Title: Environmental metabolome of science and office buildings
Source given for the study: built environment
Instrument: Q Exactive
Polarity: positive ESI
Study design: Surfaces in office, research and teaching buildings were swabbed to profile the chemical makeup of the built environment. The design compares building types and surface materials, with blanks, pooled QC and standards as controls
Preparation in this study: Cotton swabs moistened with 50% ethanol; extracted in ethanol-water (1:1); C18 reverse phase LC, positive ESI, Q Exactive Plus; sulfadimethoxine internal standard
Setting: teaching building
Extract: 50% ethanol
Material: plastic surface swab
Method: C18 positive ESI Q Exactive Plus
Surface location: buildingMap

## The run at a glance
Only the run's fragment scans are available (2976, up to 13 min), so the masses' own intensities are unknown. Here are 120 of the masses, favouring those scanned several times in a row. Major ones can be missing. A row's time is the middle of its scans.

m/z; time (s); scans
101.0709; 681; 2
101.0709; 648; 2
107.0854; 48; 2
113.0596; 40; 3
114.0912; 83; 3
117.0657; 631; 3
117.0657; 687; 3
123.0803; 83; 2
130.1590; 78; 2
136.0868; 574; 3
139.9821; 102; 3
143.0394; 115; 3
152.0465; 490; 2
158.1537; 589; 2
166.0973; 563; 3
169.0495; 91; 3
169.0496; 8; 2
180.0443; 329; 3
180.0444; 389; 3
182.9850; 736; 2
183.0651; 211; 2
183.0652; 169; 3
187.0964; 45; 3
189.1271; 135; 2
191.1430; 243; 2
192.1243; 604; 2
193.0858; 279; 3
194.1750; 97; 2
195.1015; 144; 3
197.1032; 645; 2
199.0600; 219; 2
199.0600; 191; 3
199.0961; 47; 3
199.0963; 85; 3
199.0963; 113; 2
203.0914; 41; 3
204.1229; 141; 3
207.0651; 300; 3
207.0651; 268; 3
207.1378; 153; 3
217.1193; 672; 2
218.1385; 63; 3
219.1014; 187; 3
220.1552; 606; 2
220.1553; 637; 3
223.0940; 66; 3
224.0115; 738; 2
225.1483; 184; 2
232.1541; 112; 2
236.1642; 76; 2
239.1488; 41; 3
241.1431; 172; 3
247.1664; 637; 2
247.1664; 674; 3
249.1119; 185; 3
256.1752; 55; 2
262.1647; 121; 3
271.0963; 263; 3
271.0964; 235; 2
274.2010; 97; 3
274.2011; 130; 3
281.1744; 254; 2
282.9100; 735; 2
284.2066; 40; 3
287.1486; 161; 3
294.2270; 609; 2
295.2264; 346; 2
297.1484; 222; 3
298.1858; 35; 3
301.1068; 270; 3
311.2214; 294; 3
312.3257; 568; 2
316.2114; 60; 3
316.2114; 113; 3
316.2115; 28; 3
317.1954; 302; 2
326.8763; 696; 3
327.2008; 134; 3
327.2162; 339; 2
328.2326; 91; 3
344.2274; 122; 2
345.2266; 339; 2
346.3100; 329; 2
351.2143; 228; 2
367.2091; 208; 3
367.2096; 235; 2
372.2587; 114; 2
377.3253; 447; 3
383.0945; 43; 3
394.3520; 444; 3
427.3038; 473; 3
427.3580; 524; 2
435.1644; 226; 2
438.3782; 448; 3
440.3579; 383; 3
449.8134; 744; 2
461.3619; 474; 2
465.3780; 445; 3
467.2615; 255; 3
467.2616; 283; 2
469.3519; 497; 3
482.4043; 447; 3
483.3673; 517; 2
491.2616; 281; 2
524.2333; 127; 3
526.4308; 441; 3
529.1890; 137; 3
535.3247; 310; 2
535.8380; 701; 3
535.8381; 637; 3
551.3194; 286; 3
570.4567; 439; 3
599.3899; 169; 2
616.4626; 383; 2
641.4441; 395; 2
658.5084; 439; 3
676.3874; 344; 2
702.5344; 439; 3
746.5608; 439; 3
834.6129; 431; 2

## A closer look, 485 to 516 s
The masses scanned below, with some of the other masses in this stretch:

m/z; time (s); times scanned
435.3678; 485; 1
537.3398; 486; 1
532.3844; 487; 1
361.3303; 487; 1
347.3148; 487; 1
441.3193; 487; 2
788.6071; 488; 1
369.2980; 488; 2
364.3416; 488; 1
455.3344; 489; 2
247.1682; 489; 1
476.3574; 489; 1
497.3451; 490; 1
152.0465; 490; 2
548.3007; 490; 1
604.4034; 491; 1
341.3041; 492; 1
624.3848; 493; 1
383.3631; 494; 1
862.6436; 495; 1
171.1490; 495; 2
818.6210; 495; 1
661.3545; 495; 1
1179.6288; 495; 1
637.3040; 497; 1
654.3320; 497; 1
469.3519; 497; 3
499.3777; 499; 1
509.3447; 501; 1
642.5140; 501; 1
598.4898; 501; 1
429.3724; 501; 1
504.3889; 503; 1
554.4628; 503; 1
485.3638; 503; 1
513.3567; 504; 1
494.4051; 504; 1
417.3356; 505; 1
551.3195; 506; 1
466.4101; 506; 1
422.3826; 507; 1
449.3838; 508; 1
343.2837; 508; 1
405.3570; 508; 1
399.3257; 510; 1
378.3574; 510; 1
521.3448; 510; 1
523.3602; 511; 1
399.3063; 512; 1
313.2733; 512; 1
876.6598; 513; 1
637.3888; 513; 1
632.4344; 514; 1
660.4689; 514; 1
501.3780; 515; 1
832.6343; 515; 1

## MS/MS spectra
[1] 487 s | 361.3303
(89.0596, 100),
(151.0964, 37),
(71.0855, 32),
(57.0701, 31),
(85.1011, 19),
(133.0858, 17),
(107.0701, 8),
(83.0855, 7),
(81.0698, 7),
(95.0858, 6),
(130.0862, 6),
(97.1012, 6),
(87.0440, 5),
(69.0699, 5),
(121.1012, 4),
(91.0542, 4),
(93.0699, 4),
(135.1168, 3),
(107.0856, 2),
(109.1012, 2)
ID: Assigned ions: 151.0964 C6H15O4+, 107.0701 C4H11O3+, 85.1011 C6H13+, 83.0855 C6H11+, 71.0855 C5H11+, 57.0701 C4H9+. Tentatively 2-[2-(2-pentadecoxyethoxy)ethoxy]ethanol, CCCCCCCCCCCCCCCOCCOCCOCCO or a related isomer (C21H44O4, [M+H]+). (p = 0.66)

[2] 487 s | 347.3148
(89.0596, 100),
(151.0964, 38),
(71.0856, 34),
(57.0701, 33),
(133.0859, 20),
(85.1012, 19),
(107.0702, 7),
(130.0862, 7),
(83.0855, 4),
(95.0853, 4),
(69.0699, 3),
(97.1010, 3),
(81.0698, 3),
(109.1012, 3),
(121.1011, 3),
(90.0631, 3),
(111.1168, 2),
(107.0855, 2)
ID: Fragment formulas: 151.0964 C6H15O4+, 85.1012 C6H13+, 71.0856 C5H11+, 57.0701 C4H9+. [M+H]+ of C20H42O4; probably 2-[2-(2-tetradecoxyethoxy)ethoxy]ethanol, CCCCCCCCCCCCCCOCCOCCOCCO or a near isomer. (p = 0.71) Class: Organooxygen compounds.

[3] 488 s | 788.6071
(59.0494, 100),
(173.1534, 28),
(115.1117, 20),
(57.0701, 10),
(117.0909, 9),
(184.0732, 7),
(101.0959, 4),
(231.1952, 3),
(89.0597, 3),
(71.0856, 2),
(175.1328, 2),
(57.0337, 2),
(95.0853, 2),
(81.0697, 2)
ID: Fragments: 173.1534 C10H21O2+, 59.0494 C3H7O+. Likely formula C40H82O13 ([M+NH4]+, ion C40H86NO13+). (p = 0.88). Class: Organooxygen compounds.
Candidates for C40H82O13 [M+NH4]+, with the chance of each:
CCCCOCC(C)OCC(C)OCC(C)OCC(C)OCC(C)OCC(C)OCC(C)OCC(C)OCC(C)OCC(C)OCC(C)OCC(C)O: 0.40
CCCCOC(C)COC(C)COC(C)COC(C)COC(C)COC(C)COC(C)COC(C)COC(C)COC(C)COC(C)COC(C)CO: 0.26
something else: 0.34

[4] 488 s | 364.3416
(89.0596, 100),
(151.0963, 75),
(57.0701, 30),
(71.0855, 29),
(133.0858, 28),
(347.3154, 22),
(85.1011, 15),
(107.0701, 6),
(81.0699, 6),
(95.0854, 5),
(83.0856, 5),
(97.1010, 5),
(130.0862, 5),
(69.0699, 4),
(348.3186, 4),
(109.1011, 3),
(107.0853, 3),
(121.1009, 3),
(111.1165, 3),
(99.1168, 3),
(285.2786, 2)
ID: Elutes with scan 2, and together they fit one molecule, C20H42O4, as [M+H]+ there and [M+NH4]+ here. Neutral losses: NH3 to 347.3154. Fragments: 151.0963 C6H15O4+, 71.0855 C5H11+, 57.0701 C4H9+. Tentatively 2-[2-(2-tetradecoxyethoxy)ethoxy]ethanol, CCCCCCCCCCCCCCOCCOCCOCCO or a related isomer (C20H42O4, [M+NH4]+). (p = 0.69) Class: Organooxygen compounds.

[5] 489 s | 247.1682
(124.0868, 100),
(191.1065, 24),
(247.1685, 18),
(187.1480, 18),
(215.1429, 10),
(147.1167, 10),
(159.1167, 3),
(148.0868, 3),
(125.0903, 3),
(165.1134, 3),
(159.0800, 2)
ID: The ion at 124.0868 would be the monomer if this is a proton-bound dimer. Neutral losses: CH4O to 215.1429, C4H8 to 191.1065, C2H4O2 to 187.1480. Small ions: 147.1167 C11H15+, 124.0868 C6H10N3+. No formula scored well. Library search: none.

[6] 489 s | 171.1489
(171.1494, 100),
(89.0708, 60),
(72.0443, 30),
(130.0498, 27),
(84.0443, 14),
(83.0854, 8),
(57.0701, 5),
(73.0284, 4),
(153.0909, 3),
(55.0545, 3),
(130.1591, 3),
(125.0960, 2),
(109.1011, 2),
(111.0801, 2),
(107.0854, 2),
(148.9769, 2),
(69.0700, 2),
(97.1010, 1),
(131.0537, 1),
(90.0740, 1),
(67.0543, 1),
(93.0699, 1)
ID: Fragment formulas: 89.0708 C3H9N2O+, 84.0443 C4H6NO+, 72.0443 C3H6NO+. Tentatively 3-Cyclohexyl-1,1-dimethylurea, CN(C)C(=O)NC1CCCCC1 or a related isomer (C9H18N2O, [M+H]+). (p = 0.50).
Candidates for C9H18N2O [M+H]+, with the chance of each:
3-Cyclohexyl-1,1-dimethylurea, CN(C)C(=O)NC1CCCCC1: 0.26
something else: 0.74

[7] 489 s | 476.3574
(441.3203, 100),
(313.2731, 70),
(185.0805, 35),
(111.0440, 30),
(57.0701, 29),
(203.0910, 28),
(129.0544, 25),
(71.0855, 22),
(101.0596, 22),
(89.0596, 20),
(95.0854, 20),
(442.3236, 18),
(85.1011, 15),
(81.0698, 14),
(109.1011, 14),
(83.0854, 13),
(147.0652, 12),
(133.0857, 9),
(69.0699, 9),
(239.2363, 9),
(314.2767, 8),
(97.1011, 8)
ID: Neutral losses: H2O + NH3 to 441.3203. Ion formula probably C25H50NO7+.

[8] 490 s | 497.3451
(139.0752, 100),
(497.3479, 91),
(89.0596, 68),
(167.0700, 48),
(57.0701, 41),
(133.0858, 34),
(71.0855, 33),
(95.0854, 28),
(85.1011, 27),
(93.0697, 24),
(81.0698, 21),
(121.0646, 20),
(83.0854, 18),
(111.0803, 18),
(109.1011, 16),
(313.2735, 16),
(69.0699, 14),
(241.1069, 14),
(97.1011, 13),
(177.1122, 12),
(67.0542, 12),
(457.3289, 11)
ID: Small ions: 139.0752 C8H11O2+, 133.0858 C6H13O3+, 89.0596 C4H9O2+, 71.0855 C5H11+, 57.0701 C4H9+. No formula scored well. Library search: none.

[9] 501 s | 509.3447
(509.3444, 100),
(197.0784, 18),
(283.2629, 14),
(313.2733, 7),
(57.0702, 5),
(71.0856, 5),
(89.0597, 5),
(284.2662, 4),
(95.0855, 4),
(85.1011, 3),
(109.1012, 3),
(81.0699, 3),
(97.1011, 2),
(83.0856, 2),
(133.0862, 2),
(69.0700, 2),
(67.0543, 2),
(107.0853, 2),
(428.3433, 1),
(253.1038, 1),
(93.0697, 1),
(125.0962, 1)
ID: Assigned product ions: 313.2733 C19H37O3+, 283.2629 C18H35O2+, 197.0784 C8H14NaO4+, 95.0855 C7H11+, 71.0856 C5H11+, 57.0702 C4H9+. Likely formula C27H50O7 ([M+Na]+, ion C27H50NaO7+). (p = 0.91)

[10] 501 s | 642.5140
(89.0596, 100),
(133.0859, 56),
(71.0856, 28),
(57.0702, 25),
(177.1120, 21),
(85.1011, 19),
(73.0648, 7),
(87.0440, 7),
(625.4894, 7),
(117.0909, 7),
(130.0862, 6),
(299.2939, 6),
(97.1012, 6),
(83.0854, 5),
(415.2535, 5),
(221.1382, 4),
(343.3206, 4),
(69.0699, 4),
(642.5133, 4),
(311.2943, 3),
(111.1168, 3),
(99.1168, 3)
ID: The ion is C33H72NO10+. (p = 0.99) Class: Organooxygen compounds.

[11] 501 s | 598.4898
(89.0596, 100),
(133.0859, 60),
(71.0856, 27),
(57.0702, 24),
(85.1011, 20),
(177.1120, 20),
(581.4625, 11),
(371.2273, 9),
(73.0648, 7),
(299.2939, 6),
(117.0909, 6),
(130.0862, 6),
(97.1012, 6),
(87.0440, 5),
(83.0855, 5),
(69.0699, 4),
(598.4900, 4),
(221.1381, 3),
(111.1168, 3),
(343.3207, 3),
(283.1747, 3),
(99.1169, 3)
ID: Peaks explained: 581.4625 C31H65O9+, 371.2273 C16H35O9+, 85.1011 C6H13+, 73.0648 C4H9O+, 71.0856 C5H11+, 57.0702 C4H9+. The ion is C31H68NO9+. (p = 1.00)

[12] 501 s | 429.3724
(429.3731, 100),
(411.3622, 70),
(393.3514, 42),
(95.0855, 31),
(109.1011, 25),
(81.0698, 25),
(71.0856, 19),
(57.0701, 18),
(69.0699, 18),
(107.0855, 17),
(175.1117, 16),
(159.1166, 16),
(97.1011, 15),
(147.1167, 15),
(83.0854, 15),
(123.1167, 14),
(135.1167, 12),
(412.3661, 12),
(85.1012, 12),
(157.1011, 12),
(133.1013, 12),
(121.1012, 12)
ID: Assigned product ions: 411.3622 C29H47O+, 393.3514 C29H45+. Likely formula C29H48O2 ([M+H]+, ion C29H49O2+). (p = 0.77).
Candidates for C29H48O2 [M+H]+, with the chance of each:
Stigmastane-3,6-dione, CCC(CCC(C)C1CCC2C3CC(=O)C4CC(=O)CCC4(C)C3CCC12C)C(C)C: 0.10
CCC(CCC(C)C1CCC2C3C(=O)C=C4CC(O)CCC4(C)C3CCC12C)C(C)C: 0.08
something else: 0.82

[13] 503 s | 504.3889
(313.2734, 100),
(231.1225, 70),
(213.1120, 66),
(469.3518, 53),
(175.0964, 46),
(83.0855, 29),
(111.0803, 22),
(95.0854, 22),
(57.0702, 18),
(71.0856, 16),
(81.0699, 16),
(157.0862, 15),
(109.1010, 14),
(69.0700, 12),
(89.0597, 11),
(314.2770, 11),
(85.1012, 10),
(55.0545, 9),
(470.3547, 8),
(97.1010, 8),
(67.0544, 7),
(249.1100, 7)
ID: Elutes with scan 9, and the two masses fit one molecule, C27H50O7, as [M+Na]+ there and [M+NH4]+ here. That would make the ion C27H54NO7+.

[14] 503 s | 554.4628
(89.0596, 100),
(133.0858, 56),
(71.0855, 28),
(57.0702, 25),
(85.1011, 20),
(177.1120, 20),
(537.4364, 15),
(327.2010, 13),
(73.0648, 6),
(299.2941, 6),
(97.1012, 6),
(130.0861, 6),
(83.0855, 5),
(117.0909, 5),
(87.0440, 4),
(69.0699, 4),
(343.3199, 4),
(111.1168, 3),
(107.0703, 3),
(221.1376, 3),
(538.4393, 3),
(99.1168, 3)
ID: Peaks explained: 85.1011 C6H13+, 71.0855 C5H11+, 57.0702 C4H9+. The ion is C29H64NO8+. (p = 1.00) Class: Organooxygen compounds.

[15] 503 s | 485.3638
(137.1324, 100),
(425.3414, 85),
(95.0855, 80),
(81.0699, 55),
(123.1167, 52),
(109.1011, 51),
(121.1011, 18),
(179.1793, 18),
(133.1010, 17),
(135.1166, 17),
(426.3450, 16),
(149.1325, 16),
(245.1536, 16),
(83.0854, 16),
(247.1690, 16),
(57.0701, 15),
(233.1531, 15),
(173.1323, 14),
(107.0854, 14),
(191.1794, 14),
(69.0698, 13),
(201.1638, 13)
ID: Fragments: 425.3414 C29H45O2+, 137.1324 C10H17+. The ion is C31H49O4+. (p = 1.00) Class: Prenol lipids.

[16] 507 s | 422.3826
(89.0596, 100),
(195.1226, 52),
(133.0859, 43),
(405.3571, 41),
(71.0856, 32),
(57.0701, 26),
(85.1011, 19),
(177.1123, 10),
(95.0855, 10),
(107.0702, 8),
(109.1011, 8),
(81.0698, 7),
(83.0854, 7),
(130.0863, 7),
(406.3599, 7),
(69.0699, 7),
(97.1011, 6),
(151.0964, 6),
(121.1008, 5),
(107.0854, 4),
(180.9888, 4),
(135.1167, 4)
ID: Neutral losses: NH3 to 405.3571. Fragment formulas: 405.3571 C23H49O5+, 195.1226 C8H19O5+, 95.0855 C7H11+, 85.1011 C6H13+, 71.0856 C5H11+, 57.0701 C4H9+. Tentatively 2-[2-[2-(2-pentadecoxyethoxy)ethoxy]ethoxy]ethanol, CCCCCCCCCCCCCCCOCCOCCOCCOCCO or a related isomer (C23H48O5, [M+NH4]+). (p = 0.69) Class: Organooxygen compounds.

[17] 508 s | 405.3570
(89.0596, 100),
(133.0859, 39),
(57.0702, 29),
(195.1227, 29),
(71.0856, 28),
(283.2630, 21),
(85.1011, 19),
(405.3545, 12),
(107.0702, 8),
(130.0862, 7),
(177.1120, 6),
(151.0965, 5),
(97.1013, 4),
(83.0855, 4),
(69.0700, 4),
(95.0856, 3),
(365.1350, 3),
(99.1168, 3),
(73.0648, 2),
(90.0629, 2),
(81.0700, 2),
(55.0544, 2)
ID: Comes out with scan 16, and the two masses fit one molecule, C23H48O5, as [M+NH4]+ there and [M+H]+ here. That would make the ion C23H49O5+.

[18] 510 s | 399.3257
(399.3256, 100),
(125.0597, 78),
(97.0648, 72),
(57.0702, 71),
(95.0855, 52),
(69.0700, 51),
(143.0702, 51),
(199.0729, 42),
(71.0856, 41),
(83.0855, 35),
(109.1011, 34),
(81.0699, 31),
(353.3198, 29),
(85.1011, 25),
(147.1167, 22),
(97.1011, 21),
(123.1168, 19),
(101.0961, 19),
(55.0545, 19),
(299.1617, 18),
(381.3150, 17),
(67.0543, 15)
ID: Peaks explained: 125.0597 C7H9O2+, 97.0648 C6H9O+, 95.0855 C7H11+, 57.0702 C4H9+. Ion formula probably C27H43O2+. (p = 0.76)

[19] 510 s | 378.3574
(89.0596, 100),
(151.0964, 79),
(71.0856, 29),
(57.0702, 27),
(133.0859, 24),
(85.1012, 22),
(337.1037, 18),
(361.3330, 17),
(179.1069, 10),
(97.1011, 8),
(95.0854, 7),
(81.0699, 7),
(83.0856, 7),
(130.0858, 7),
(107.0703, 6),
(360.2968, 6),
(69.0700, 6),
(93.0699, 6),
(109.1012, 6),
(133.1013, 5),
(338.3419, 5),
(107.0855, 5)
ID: Assigned product ions: 151.0964 C6H15O4+, 71.0856 C5H11+. Likely formula C21H44O4 ([M+NH4]+, ion C21H48NO4+). (p = 0.98)

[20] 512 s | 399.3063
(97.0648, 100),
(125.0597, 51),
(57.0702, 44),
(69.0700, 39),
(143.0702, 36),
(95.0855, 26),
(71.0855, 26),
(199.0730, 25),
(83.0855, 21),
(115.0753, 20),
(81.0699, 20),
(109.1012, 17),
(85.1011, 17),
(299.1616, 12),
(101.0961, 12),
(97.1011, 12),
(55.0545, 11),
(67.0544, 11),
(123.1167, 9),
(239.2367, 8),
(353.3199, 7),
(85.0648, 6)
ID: Small ions: 143.0702 C7H11O3+, 125.0597 C7H9O2+, 97.0648 C6H9O+, 69.0700 C5H9+, 57.0702 C4H9+. No formula scored well. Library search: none.

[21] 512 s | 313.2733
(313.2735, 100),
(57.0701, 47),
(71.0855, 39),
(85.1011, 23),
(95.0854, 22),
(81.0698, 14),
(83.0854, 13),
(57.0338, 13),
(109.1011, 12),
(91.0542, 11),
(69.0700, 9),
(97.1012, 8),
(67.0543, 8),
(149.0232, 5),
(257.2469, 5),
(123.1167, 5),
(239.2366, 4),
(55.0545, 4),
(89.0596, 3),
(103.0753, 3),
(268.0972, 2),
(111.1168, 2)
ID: Assigned product ions: 71.0855 C5H11+, 57.0701 C4H9+. The ion is C19H37O3+. (p = 1.00) Class: Glycerolipids.

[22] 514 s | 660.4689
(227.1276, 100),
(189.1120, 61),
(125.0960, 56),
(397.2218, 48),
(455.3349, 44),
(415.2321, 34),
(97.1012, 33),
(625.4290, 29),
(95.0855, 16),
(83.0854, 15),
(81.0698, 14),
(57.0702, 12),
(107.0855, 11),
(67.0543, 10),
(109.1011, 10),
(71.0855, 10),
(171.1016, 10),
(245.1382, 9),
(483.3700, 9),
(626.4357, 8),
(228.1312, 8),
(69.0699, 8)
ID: Fragments: 455.3349 C26H47O6+, 227.1276 C12H19O4+, 189.1120 C9H17O4+. Likely formula C35H62O10 ([M+NH4]+, ion C35H66NO10+). (p = 0.98)

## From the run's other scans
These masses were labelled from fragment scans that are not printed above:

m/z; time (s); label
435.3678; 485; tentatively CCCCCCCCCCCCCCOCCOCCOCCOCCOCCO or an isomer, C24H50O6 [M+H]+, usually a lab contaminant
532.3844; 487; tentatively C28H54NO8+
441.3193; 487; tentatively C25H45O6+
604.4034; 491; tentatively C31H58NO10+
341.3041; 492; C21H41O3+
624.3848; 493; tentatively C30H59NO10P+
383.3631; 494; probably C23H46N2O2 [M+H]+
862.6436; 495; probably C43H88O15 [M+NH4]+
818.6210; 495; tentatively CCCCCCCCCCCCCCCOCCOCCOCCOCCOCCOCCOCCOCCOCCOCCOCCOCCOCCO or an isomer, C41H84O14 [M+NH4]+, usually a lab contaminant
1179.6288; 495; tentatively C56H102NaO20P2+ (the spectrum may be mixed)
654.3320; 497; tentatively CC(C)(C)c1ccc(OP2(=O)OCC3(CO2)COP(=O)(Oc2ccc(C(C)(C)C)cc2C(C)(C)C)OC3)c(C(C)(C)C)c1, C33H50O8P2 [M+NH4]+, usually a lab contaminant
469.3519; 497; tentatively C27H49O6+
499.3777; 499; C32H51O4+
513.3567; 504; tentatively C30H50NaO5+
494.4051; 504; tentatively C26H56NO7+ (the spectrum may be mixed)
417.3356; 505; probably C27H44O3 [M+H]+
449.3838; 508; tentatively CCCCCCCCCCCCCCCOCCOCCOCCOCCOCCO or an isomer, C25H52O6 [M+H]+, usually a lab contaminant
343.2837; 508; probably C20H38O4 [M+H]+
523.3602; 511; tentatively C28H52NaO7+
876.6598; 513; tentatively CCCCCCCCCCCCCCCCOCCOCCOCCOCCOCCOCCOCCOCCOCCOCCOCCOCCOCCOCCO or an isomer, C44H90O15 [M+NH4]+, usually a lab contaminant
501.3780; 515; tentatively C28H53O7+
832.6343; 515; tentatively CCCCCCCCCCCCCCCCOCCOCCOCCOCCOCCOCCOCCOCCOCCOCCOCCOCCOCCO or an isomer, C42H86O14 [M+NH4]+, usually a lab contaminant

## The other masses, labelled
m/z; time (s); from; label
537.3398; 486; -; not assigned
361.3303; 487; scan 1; tentatively 2-[2-(2-pentadecoxyethoxy)ethoxy]ethanol or an isomer, C21H44O4 [M+H]+, usually a lab contaminant
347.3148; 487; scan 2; likely 2-[2-(2-tetradecoxyethoxy)ethoxy]ethanol or an isomer, C20H42O4 [M+H]+, usually a lab contaminant
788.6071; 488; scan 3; probably C40H82O13 [M+NH4]+
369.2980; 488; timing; probably [M+Na]+ of the molecule that gives 347.3148 (likely 2-[2-(2-tetradecoxyethoxy)ethoxy]ethanol or an isomer), usually a lab contaminant
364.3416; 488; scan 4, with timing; probably [M+NH4]+ of the molecule that gives 347.3148 (likely 2-[2-(2-tetradecoxyethoxy)ethoxy]ethanol or an isomer), usually a lab contaminant
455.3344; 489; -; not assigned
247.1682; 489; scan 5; not assigned
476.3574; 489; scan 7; tentatively C25H50NO7+
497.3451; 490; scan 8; not assigned
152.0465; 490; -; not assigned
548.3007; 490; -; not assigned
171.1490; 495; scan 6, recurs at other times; tentatively 3-Cyclohexyl-1,1-dimethylurea or an isomer, C9H18N2O [M+H]+ (perhaps background, or a peak's tail)
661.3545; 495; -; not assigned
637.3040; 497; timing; probably [M+H]+ of the molecule that gives 654.3320 (C33H50O8P2), usually a lab contaminant
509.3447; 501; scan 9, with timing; probably [M+Na]+ of the molecule that gives 504.3889 (C27H50O7)
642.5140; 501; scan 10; C33H72NO10+, in a PEG-type series, so probably a contaminant
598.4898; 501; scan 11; C31H68NO9+, in a PEG-type series, so probably a contaminant
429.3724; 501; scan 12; probably C29H48O2 [M+H]+
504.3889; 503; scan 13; probably C27H50O7 [M+NH4]+
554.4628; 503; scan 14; C29H64NO8+, in a PEG-type series, so probably a contaminant
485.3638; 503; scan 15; C31H49O4+
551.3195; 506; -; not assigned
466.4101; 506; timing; probably [M+NH4]+ of the molecule that gives 449.3838 (tentatively CCCCCCCCCCCCCCCOCCOCCOCCOCCOCCO or an isomer), usually a lab contaminant
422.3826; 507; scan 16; tentatively 2-[2-[2-(2-pentadecoxyethoxy)ethoxy]ethoxy]ethanol or an isomer, C23H48O5 [M+NH4]+, usually a lab contaminant
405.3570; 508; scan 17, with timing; probably [M+H]+ of the molecule that gives 422.3826 (C23H48O5), usually a lab contaminant
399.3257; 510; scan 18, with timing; probably [M+H-H2O]+ of the molecule that gives 417.3356 (C27H44O3)
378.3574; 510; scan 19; probably C21H44O4 [M+NH4]+, in a PEG-type series, so probably a contaminant
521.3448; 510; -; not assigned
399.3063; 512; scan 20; not assigned
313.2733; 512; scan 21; C19H37O3+
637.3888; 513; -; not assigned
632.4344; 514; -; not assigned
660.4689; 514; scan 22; probably C35H62O10 [M+NH4]+

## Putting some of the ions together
- At 487 s, 3 masses probably come from one molecule, likely 2-[2-(2-tetradecoxyethoxy)ethoxy]ethanol or an isomer (C20H42O4), usually a lab contaminant: 347.3148 [M+H]+, 369.2980 [M+Na]+ and 364.3416 [M+NH4]+.
- At 497 s, 2 masses probably come from one molecule, tentatively CC(C)(C)c1ccc(OP2(=O)OCC3(CO2)COP(=O)(Oc2ccc(C(C)(C)C)cc2C(C)(C)C)OC3)c(C(C)(C)C)c1 (C33H50O8P2), usually a lab contaminant: 654.3320 [M+NH4]+ and 637.3040 [M+H]+.
- At 503 s, 2 masses probably come from one molecule, C27H50O7: 504.3889 [M+NH4]+ and 509.3447 [M+Na]+.
- At 505 s, 2 masses probably come from one molecule, C27H44O3: 417.3356 [M+H]+ and 399.3257 [M+H-H2O]+.
- At 507 s, 2 masses probably come from one molecule, tentatively 2-[2-[2-(2-pentadecoxyethoxy)ethoxy]ethoxy]ethanol or an isomer (C23H48O5), usually a lab contaminant: 422.3826 [M+NH4]+ and 405.3570 [M+H]+.
- At 508 s, 2 masses probably come from one molecule, tentatively CCCCCCCCCCCCCCCOCCOCCOCCOCCOCCO or an isomer (C25H52O6), usually a lab contaminant: 449.3838 [M+H]+ and 466.4101 [M+NH4]+.